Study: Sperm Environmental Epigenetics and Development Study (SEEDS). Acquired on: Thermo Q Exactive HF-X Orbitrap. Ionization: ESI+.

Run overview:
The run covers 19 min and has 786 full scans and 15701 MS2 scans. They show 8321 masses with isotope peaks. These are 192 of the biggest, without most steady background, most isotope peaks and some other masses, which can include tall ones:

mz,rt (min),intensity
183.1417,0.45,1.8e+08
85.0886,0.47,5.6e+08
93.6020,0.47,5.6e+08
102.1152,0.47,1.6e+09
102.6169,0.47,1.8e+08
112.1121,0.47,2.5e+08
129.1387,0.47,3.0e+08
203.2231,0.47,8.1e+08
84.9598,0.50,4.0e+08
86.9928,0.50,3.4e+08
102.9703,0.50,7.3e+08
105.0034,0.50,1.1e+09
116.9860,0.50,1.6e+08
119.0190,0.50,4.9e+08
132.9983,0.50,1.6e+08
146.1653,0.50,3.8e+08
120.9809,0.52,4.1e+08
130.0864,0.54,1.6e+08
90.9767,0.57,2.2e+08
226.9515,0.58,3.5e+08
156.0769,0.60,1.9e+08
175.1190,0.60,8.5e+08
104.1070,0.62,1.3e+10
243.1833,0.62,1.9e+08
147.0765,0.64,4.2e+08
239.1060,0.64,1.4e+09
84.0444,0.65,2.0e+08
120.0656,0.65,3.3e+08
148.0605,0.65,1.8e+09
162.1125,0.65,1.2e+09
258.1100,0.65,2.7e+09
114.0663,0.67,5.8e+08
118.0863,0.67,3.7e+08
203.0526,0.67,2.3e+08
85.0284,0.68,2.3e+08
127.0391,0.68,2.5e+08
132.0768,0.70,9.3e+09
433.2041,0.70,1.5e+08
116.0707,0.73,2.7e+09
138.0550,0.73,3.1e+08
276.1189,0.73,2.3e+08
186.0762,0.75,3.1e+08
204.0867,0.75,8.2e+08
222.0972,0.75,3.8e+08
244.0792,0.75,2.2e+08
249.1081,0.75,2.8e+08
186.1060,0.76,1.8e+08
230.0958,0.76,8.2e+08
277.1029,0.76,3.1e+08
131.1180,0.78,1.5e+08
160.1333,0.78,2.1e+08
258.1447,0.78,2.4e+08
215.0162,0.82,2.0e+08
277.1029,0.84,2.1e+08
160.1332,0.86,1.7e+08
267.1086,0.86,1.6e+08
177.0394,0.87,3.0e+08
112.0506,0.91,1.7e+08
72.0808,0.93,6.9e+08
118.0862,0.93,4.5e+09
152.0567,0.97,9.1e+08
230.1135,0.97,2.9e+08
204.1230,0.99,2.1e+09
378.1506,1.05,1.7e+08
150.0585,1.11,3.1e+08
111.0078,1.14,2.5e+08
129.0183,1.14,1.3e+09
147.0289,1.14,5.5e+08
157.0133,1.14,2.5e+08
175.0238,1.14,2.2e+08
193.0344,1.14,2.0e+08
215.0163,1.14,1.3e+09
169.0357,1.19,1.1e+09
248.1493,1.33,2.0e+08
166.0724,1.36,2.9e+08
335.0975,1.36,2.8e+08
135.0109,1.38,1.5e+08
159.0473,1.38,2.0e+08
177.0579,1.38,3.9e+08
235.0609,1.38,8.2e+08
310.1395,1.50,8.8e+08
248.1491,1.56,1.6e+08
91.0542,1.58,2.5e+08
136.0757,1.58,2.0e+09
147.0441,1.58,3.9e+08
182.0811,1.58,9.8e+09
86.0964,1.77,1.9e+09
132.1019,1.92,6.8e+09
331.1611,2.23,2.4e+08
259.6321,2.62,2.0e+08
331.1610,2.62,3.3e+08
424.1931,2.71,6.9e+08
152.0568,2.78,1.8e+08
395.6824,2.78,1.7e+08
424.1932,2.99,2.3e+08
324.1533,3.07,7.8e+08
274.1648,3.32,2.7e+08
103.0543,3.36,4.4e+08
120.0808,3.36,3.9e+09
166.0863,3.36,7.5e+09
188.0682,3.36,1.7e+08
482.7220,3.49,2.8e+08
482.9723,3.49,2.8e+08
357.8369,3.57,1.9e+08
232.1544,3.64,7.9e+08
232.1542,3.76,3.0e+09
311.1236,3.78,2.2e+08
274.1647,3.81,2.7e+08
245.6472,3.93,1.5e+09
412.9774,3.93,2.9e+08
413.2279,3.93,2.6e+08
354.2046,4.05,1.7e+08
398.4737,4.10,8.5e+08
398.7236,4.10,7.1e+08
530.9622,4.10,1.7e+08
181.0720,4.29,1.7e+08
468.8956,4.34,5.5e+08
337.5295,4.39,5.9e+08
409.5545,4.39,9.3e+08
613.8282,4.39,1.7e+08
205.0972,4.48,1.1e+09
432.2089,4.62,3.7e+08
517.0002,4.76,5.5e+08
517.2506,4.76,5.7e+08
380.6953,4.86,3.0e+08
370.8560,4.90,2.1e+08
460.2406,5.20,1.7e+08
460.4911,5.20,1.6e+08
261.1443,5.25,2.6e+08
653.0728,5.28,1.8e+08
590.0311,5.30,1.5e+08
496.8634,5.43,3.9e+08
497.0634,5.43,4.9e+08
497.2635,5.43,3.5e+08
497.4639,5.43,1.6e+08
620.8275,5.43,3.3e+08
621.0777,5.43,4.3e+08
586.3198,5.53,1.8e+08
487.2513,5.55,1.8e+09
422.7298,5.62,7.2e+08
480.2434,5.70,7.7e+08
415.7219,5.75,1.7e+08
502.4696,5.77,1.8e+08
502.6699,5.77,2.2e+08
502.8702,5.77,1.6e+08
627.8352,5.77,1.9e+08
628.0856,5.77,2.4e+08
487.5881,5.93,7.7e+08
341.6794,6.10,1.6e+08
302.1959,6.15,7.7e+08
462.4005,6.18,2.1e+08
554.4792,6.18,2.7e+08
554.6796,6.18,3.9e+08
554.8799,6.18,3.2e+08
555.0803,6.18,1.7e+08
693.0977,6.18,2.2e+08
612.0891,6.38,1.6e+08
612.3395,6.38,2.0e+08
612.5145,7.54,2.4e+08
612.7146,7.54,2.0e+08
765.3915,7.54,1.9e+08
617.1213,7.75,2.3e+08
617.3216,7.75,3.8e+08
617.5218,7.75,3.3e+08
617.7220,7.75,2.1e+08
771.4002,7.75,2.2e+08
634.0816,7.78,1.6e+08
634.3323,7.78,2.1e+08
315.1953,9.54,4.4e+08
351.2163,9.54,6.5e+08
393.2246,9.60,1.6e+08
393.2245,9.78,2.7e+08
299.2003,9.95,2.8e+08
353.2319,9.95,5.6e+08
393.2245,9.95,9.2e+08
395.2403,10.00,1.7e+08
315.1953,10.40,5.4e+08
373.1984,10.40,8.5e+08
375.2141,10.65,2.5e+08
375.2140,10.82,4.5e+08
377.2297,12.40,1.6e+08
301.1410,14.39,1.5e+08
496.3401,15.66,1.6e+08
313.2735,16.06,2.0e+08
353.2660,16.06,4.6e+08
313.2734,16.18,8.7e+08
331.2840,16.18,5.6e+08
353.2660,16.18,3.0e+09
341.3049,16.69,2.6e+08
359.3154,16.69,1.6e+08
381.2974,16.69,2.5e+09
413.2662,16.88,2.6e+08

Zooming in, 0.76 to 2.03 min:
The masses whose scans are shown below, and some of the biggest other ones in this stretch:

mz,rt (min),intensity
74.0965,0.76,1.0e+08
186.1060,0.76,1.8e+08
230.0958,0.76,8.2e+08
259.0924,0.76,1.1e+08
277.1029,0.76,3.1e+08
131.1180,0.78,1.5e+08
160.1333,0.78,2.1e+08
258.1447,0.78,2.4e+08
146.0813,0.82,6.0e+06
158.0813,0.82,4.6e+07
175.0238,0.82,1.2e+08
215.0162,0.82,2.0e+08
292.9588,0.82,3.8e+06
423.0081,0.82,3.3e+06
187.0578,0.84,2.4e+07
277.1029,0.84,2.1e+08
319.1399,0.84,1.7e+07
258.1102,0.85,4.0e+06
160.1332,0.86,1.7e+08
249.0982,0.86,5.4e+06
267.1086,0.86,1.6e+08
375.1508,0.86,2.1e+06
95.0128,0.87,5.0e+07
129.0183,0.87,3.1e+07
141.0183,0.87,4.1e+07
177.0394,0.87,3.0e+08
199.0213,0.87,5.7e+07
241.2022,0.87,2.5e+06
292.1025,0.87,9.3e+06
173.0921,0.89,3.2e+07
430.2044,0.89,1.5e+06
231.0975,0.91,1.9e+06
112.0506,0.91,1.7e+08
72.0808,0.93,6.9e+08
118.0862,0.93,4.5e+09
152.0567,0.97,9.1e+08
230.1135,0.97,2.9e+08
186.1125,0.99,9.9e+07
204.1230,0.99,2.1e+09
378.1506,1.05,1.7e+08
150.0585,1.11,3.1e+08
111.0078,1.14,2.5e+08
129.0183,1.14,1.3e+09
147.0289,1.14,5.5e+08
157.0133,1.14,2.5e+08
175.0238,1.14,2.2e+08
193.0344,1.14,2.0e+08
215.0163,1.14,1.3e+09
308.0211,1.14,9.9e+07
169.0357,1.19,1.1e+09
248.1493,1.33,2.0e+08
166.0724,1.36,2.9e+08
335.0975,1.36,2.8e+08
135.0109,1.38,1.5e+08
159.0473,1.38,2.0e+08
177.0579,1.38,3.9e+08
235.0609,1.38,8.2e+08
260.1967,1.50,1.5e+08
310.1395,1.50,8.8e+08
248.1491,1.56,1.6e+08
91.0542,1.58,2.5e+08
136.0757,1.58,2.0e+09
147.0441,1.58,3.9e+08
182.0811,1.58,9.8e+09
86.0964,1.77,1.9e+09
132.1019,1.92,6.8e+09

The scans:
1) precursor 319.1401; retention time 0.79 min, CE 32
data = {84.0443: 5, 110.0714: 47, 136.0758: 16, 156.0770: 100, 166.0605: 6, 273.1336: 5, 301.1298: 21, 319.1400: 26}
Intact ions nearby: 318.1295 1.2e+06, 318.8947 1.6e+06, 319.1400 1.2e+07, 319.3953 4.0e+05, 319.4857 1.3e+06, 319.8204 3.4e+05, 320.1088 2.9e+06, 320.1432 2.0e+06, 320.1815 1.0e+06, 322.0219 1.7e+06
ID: Likely YH dipeptide, NC(Cc1ccc(O)cc1)C(=O)NC(Cc1cnc[nH]1)C(=O)O or a close isomer (C15H18N4O4, [M+H]+). Class: Carboxylic acids and derivatives.
Fragment ions:
84.0443 C4H6NO+
110.0714 C5H8N3+
136.0758 C8H10NO+
156.0770 C6H10N3O2+
166.0605 C7H8N3O2+
301.1298 C15H17N4O3+
319.1400 precursor

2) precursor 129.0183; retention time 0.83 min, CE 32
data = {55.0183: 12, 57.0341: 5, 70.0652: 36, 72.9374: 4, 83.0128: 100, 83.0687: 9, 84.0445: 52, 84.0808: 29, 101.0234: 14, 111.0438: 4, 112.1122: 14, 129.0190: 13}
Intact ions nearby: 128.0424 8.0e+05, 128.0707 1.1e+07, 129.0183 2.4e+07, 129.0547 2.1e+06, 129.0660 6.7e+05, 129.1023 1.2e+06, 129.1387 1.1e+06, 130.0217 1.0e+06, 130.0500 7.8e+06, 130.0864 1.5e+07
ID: Neutral losses: CO to 101.0234, CH2O2 to 83.0128, C2H2O3 to 55.0183. By mass alone: 101.0234 C4H5O3+, 83.0128 C4H3O2+, 55.0183 C3H3O+.

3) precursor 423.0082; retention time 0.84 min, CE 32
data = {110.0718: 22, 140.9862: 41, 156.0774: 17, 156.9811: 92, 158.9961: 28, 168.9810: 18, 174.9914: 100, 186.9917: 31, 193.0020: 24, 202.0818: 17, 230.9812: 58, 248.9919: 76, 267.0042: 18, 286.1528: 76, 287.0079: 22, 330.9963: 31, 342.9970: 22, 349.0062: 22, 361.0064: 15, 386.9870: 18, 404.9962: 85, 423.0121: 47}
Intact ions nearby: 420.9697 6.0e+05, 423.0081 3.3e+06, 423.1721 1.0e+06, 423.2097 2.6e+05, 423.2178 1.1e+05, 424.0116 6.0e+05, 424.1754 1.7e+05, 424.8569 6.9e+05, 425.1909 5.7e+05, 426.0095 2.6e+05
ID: Neutral losses: 2 H2O to 386.9870. By mass alone: 110.0718 C5H8N3+.

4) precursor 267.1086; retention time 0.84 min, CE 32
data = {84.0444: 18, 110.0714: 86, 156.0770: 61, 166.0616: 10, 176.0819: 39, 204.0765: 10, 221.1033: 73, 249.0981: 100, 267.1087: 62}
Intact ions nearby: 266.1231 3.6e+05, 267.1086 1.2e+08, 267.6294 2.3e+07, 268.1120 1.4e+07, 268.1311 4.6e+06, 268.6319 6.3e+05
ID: Tentatively O=C1CCC(C(=O)NC(Cc2cnc[nH]2)C(=O)O)N1 or a related isomer (C11H14N4O4, [M+H]+). Class: Carboxylic acids and derivatives.
Fragment ions:
84.0444 C4H6NO+
110.0714 C5H8N3+
156.0770 C6H10N3O2+
166.0616 C7H8N3O2+
176.0819 C9H10N3O+
204.0765 C10H10N3O2+
221.1033 C10H13N4O2+
249.0981 C11H13N4O3+
267.1087 precursor

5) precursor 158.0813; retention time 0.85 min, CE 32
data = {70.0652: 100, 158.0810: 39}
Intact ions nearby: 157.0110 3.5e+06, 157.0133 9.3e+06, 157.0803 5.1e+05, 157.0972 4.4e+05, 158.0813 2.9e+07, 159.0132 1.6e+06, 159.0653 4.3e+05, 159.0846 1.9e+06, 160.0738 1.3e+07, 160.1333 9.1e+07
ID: C7H12NO3+; most likely C7H11NO3 as [M+H]+. No structure assigned. Class: Carboxylic acids and derivatives.
Possible structures for C7H11NO3 [M+H]+ (probability):
N-acetylproline, CC(=O)N1CCCC1C(=O)O 0.24
(1-acetylpyrrolidin-2-yl) formate, CC(=O)N1CCCC1OC=O 0.04
other 0.72
Fragment ions:
70.0652 C4H8N+
158.0810 precursor

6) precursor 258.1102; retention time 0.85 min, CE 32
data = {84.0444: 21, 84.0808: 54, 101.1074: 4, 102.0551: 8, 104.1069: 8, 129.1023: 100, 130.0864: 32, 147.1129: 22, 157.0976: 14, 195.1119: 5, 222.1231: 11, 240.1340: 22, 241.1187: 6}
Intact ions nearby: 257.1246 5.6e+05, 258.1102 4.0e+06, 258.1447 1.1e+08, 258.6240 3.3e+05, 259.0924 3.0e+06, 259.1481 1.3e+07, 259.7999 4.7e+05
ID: Composition C8H21NO6P+; not identified further. The spectrum may be mixed.

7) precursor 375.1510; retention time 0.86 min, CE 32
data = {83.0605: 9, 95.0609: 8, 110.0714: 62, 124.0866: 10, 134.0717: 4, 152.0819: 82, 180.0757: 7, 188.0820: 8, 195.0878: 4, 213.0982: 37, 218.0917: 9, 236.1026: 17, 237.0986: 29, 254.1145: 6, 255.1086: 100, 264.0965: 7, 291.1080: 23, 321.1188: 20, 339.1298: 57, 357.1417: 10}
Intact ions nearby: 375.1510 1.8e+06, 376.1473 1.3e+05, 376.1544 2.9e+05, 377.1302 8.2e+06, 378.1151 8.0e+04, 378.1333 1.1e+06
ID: C14H23N4O8+; most likely C14H22N4O8 as [M+H]+. No structure assigned.
Fragment ions:
83.0605 C4H7N2+
95.0609 C5H7N2+
110.0714 C5H8N3+
124.0866 C6H10N3+
134.0717 C7H8N3+
152.0819 C7H10N3O+
188.0820 C10H10N3O+
195.0878 C8H11N4O2+
213.0982 C8H13N4O3+
218.0917 C11H12N3O2+
236.1026 C11H14N3O3+
237.0986 C10H13N4O3+
254.1145 C11H16N3O4+
321.1188 C14H17N4O5+
339.1298 C14H19N4O6+
357.1417 C14H21N4O7+

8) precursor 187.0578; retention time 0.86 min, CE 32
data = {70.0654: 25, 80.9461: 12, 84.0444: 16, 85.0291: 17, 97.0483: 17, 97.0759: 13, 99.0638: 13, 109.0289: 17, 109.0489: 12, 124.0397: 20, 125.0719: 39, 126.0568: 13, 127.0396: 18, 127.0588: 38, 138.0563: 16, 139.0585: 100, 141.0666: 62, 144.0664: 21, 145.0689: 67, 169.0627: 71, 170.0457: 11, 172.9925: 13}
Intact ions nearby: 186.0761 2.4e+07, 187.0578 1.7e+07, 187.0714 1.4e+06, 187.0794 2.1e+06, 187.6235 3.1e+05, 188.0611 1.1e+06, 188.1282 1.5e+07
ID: By mass alone: 141.0666 C6H9N2O2+, 84.0444 C4H6NO+.

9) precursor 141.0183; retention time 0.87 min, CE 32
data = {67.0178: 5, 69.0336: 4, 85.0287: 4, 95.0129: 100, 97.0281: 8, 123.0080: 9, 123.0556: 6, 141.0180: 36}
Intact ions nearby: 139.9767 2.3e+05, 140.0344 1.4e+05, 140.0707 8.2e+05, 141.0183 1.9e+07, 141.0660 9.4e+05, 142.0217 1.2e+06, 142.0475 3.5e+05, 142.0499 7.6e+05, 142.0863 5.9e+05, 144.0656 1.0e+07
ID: Composition C6H5O4+; not identified further. Possibly formed in the source.
Fragment ions:
67.0178 C4H3O+
69.0336 C4H5O+
85.0287 C4H5O2+
95.0129 C5H3O2+
97.0281 C5H5O2+
141.0180 precursor

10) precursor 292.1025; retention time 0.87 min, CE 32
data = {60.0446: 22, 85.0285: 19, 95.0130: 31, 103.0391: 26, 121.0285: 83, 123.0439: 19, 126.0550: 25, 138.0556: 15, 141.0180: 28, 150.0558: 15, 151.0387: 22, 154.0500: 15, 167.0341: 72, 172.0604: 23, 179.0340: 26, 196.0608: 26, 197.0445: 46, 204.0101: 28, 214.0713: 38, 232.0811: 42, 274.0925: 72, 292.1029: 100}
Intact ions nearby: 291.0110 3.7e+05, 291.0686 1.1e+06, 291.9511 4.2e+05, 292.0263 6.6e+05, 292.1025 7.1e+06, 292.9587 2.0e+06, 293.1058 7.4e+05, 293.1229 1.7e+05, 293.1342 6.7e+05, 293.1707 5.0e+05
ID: Composition C11H18NO8+; not identified further.
Fragment ions:
60.0446 C2H6NO+
85.0285 C4H5O2+
95.0130 C5H3O2+
103.0391 C4H7O3+
121.0285 C7H5O2+
123.0439 C7H7O2+
126.0550 C6H8NO2+
138.0556 C7H8NO2+
141.0180 C6H5O4+
150.0558 C8H8NO2+
151.0387 C8H7O3+
154.0500 C7H8NO3+
167.0341 C8H7O4+
172.0604 C7H10NO4+
179.0340 C9H7O4+
196.0608 C9H10NO4+
197.0445 C9H9O5+
214.0713 C9H12NO5+
232.0811 C9H14NO6+
274.0925 C11H16NO7+
292.1029 precursor

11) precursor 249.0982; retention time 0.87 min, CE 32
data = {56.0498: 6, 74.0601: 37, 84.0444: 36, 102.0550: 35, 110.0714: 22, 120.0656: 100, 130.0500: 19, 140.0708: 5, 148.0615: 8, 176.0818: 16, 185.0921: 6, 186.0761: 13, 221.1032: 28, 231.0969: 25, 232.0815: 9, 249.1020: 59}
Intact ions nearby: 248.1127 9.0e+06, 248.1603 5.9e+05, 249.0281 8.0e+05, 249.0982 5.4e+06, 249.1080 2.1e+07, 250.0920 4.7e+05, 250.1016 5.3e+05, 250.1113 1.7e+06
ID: Elutes with scan 4, and together they fit one molecule, C11H14N4O4, as [M+H]+ there and [M+H-H2O]+ here. From this scan alone: Formula candidates: C11H13N4O3+, score 0.84. If right, neutral C11H12N4O3, [M+H]+. Under C11H13N4O3+: assigned product ions: 221.1032 C10H13N4O2+, 176.0818 C9H10N3O+, 140.0708 C7H10NO2+, 130.0500 C5H8NO3+, 110.0714 C5H8N3+, 102.0550 C4H8NO2+, 84.0444 C4H6NO+, 74.0601 C3H8NO+, 56.0498 C3H6N+. The spectrum may be mixed.

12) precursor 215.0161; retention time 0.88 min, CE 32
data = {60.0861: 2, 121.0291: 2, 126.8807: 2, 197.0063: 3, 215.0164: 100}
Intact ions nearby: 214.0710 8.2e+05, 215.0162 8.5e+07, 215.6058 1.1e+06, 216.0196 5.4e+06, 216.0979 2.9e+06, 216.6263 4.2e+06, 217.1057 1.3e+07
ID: Composition C6H8NaO7+; not identified further.

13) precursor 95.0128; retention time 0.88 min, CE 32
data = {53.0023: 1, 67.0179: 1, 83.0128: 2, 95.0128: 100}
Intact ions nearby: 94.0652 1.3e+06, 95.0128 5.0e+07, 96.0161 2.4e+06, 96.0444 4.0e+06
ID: Comes out with scan 9, whose fragments include this mass, so it may be a piece formed before the scan. Without that clue: Composition C5H3O2+; not identified further. Possibly formed in the source.
Fragment ions:
53.0023 C3HO+
67.0179 C4H3O+
95.0128 precursor

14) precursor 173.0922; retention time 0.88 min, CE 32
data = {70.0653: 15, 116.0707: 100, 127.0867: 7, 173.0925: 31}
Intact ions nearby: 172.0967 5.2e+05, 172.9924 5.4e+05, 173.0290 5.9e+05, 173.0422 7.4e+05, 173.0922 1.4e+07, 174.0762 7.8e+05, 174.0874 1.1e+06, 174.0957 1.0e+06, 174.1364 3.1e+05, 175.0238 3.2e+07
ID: [M+H]+ of C7H12N2O3: Glycyl-L-proline, NCC(=O)N1CCCC1C(=O)O, or an isomer much like it.
Fragment ions:
70.0653 C4H8N+
116.0707 C5H10NO2+
127.0867 C6H11N2O+
173.0925 precursor

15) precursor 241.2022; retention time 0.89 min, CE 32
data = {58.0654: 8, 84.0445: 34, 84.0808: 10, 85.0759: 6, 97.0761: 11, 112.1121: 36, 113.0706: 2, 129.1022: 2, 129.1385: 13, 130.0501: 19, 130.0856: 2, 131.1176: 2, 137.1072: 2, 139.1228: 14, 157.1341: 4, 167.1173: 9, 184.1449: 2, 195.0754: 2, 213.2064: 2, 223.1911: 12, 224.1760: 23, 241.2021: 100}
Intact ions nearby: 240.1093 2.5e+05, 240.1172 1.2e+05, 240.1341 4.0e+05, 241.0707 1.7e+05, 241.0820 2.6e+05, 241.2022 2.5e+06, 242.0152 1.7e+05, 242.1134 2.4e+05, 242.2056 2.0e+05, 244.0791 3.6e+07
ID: Tentative composition C12H25N4O+.
Fragment ions:
58.0654 C3H8N+
84.0445 C4H6NO+
84.0808 C5H10N+
85.0759 C4H9N2+
97.0761 C5H9N2+
112.1121 C7H14N+
113.0706 C5H9N2O+
129.1022 C6H13N2O+
129.1385 C7H17N2+
131.1176 C6H15N2O+
137.1072 C8H13N2+
139.1228 C8H15N2+
157.1341 C8H17N2O+
167.1173 C9H15N2O+
184.1449 C9H18N3O+
223.1911 C12H23N4+
224.1760 C12H22N3O+
241.2021 precursor

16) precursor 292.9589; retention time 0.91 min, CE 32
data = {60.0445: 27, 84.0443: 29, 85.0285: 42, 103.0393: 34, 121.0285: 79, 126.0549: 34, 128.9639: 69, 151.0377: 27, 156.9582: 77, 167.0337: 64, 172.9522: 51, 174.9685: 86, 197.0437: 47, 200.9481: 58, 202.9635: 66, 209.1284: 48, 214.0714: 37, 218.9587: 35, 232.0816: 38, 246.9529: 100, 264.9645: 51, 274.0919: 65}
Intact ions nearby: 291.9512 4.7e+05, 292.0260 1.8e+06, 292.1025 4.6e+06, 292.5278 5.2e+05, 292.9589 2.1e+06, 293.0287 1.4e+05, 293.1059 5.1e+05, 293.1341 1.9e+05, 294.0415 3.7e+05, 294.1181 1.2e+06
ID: Reads as iron adduct ion (FeC7H9O9+).

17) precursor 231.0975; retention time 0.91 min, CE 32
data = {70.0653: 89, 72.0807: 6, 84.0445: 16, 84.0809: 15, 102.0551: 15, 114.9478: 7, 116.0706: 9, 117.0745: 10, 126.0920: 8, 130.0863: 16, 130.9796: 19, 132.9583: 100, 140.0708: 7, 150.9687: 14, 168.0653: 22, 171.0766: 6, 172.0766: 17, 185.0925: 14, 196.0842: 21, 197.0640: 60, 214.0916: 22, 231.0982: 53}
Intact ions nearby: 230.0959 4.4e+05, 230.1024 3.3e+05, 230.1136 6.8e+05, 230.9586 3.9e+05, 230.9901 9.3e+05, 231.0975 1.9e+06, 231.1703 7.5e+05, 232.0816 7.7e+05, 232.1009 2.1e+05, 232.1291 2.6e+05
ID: C9H15N2O5+; most likely C9H14N2O5 as [M+H]+. No structure assigned. The spectrum may be mixed.

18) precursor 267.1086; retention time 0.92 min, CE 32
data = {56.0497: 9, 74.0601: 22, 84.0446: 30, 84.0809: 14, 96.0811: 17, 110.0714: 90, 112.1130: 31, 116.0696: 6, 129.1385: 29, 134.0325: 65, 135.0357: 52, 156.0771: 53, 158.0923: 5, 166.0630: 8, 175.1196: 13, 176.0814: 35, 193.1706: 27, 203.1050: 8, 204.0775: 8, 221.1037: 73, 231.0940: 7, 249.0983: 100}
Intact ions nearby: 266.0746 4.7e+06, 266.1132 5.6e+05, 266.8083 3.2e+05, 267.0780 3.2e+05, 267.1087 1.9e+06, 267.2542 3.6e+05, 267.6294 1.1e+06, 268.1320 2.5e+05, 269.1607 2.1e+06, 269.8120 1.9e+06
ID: C11H15N4O4+; most likely C11H14N4O4 as [M+H]+. No structure assigned. Class: Carboxylic acids and derivatives. The spectrum may be mixed.
Fragment ions:
56.0497 C3H6N+
74.0601 C3H8NO+
84.0446 C4H6NO+
84.0809 C5H10N+
96.0811 C6H10N+
110.0714 C5H8N3+
156.0771 C6H10N3O2+
158.0923 C6H12N3O2+
176.0814 C9H10N3O+
204.0775 C10H10N3O2+
221.1037 C10H13N4O2+
249.0983 C11H13N4O3+

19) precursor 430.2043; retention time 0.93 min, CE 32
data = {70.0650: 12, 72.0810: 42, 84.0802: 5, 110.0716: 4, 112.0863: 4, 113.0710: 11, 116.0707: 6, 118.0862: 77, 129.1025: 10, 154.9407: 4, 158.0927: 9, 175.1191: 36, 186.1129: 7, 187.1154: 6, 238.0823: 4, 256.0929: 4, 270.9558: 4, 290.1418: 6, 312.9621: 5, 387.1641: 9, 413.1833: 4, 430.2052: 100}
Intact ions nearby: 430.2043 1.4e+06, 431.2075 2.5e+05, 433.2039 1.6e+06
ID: Formula candidates: C16H28N7O7+, score 0.13. By mass alone: 158.0927 C6H12N3O2+, 129.1025 C6H13N2O+, 118.0862 C5H12NO2+, 116.0707 C5H10NO2+, 113.0710 C5H9N2O+, 110.0716 C5H8N3+, 72.0810 C4H10N+, 70.0650 C4H8N+.

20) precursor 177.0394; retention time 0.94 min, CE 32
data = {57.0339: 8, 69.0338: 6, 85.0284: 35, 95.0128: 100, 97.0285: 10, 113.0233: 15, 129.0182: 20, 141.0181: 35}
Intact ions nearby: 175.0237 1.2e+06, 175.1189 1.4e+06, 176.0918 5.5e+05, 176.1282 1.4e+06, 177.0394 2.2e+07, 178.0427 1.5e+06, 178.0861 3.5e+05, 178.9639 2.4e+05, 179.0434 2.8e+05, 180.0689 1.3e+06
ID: Neutral formula C6H8O6 ([M+H]+); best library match Ascorbic acid, SMILES O=C1OC(C(O)CO)C(O)=C1O. Alternative with the same formula: OCC(O)c1oc(O)c(O)c1O. Class: Organoheterocyclic compounds > Dihydrofurans.
Fragment ions:
57.0339 C3H5O+
69.0338 C4H5O+
85.0284 C4H5O2+
95.0128 C5H3O2+
97.0285 C5H5O2+
113.0233 C5H5O3+
129.0182 C5H5O4+
141.0181 C6H5O4+

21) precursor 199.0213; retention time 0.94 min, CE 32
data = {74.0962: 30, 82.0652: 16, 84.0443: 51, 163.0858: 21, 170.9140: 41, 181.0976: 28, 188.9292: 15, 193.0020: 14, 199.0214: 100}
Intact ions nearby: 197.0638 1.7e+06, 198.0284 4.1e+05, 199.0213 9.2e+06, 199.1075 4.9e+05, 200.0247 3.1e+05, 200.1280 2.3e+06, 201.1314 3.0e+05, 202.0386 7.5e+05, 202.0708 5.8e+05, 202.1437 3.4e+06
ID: Appears at about the same time as scan 20, and together they fit one molecule, C6H8O6, as [M+H]+ there and [M+Na]+ here. So this ion is probably C6H8NaO6+.

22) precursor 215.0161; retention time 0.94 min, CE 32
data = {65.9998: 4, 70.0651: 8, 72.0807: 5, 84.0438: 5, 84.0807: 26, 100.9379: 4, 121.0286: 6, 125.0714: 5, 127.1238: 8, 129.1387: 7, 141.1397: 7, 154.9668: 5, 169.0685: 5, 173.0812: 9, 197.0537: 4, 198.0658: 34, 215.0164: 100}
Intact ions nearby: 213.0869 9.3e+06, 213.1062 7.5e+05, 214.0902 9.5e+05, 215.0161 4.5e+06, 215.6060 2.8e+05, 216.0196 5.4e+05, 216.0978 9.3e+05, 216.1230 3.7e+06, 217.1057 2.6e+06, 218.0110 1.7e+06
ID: No confident match or formula.

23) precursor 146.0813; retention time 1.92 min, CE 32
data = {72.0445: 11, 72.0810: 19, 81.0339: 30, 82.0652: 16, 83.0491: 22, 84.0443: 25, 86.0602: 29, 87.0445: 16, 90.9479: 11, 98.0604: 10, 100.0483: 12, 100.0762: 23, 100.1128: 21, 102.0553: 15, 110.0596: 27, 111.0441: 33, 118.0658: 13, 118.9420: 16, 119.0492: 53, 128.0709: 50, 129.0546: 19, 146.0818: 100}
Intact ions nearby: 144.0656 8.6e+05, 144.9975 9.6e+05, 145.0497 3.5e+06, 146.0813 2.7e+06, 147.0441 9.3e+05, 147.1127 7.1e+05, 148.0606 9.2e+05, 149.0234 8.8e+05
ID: Composition C6H12NO3+; not identified further.
Fragment ions:
72.0445 C3H6NO+
72.0810 C4H10N+
81.0339 C5H5O+
82.0652 C5H8N+
83.0491 C5H7O+
84.0443 C4H6NO+
86.0602 C4H8NO+
87.0445 C4H7O2+
98.0604 C5H8NO+
100.0762 C5H10NO+
102.0553 C4H8NO2+
110.0596 C6H8NO+
111.0441 C6H7O2+
128.0709 C6H10NO2+
129.0546 C6H9O3+
146.0818 precursor

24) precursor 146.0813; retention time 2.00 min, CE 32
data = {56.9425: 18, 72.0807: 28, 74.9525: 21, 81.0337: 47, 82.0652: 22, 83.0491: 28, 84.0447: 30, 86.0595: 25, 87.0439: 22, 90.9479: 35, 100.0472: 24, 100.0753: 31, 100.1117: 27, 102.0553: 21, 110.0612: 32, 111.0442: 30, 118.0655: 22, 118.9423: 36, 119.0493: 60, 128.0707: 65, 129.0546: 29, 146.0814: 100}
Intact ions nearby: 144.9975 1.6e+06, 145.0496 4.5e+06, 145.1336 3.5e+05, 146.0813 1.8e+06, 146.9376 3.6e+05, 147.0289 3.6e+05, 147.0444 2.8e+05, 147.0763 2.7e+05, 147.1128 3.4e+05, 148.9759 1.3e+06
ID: Composition C6H12NO3+; not identified further.
Fragment ions:
72.0807 C4H10N+
81.0337 C5H5O+
82.0652 C5H8N+
83.0491 C5H7O+
84.0447 C4H6NO+
86.0595 C4H8NO+
87.0439 C4H7O2+
100.0753 C5H10NO+
102.0553 C4H8NO2+
111.0442 C6H7O2+
128.0707 C6H10NO2+
129.0546 C6H9O3+
146.0814 precursor

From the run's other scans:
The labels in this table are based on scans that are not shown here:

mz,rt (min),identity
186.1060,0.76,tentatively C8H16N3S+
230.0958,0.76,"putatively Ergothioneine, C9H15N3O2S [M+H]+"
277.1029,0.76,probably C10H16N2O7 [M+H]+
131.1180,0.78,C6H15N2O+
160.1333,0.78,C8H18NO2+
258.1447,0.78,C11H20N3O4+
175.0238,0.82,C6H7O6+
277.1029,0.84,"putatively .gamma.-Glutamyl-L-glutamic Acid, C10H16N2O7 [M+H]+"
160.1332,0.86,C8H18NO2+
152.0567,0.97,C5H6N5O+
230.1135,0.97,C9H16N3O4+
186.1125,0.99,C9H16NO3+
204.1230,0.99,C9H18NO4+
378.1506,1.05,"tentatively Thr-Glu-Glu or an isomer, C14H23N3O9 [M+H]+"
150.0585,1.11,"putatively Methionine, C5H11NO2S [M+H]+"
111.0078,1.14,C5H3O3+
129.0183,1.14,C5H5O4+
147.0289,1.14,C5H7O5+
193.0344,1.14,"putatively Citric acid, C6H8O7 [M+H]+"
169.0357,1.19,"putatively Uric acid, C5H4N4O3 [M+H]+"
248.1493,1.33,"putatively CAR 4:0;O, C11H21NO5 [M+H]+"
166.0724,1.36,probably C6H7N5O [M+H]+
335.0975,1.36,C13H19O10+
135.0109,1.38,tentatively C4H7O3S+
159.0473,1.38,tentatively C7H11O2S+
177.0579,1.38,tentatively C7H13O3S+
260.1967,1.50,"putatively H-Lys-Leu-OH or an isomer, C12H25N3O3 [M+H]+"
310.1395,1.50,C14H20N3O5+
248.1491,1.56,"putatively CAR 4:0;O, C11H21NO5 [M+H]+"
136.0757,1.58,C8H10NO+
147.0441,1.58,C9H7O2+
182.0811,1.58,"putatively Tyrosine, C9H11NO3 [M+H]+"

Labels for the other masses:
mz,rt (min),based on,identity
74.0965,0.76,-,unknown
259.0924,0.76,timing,probably [M+H-H2O]+ of the molecule that gives 277.1029 (C10H16N2O7)
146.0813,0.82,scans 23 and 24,C6H12NO3+
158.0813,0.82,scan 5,probably C7H11NO3 [M+H]+
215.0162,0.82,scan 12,probably C6H8NaO7+
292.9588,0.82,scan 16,probably an iron adduct ion
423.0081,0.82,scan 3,unknown
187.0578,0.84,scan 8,unknown
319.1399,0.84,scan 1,"likely YH dipeptide or an isomer, C15H18N4O4 [M+H]+"
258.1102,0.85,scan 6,probably C8H21NO6P+ (the spectrum may be mixed)
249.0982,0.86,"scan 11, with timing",probably [M+H-H2O]+ of the molecule that gives 267.1086 (tentatively O=C1CCC(C(=O)NC(Cc2cnc[nH]2)C(=O)O)N1 or an isomer)
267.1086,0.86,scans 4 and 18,"tentatively O=C1CCC(C(=O)NC(Cc2cnc[nH]2)C(=O)O)N1 or an isomer, C11H14N4O4 [M+H]+"
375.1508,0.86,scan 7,probably C14H22N4O8 [M+H]+
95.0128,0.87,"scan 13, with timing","C5H3O2+, probably an in-source fragment of the molecule that gives 177.0394 (putatively Ascorbic acid or an isomer)"
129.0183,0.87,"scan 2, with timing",probably an in-source fragment of the molecule that gives 177.0394 (putatively Ascorbic acid or an isomer)
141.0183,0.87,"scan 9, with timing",probably [M+H-2H2O]+ of the molecule that gives 177.0394 (putatively Ascorbic acid or an isomer)
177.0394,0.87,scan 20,"putatively Ascorbic acid or an isomer, C6H8O6 [M+H]+"
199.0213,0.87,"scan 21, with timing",probably [M+Na]+ of the molecule that gives 177.0394 (putatively Ascorbic acid or an isomer)
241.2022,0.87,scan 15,tentatively C12H25N4O+
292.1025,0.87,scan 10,C11H18NO8+
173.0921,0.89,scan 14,"Glycyl-L-proline or an isomer, C7H12N2O3 [M+H]+"
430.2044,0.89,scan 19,unknown
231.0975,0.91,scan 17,probably C9H14N2O5 [M+H]+ (the spectrum may be mixed)
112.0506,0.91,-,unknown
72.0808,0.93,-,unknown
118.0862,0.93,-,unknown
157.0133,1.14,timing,probably [M+H-2H2O]+ of the molecule that gives 193.0344 (putatively Citric acid)
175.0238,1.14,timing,probably [M+H-H2O]+ of the molecule that gives 193.0344 (putatively Citric acid)
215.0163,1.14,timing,probably [M+Na]+ of the molecule that gives 193.0344 (putatively Citric acid)
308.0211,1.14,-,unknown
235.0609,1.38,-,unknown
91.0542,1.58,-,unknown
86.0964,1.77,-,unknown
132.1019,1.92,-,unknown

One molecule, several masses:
- At 0.76 min, 2 masses probably come from one molecule, C10H16N2O7: 277.1029 [M+H]+ and 259.0924 [M+H-H2O]+.
- At 0.86 min, 2 masses probably come from one molecule, tentatively O=C1CCC(C(=O)NC(Cc2cnc[nH]2)C(=O)O)N1 or an isomer (C11H14N4O4): 267.1086 [M+H]+ and 249.0982 [M+H-H2O]+.
- At 0.87 min, 5 masses probably come from one molecule, putatively Ascorbic acid or an isomer (C6H8O6): 177.0394 [M+H]+, 199.0213 [M+Na]+, 141.0183 [M+H-2H2O]+, 95.0128 fragment and 129.0183 fragment.
- At 1.14 min, 4 masses probably come from one molecule, putatively Citric acid (C6H8O7): 193.0344 [M+H]+, 215.0163 [M+Na]+, 175.0238 [M+H-H2O]+ and 157.0133 [M+H-2H2O]+.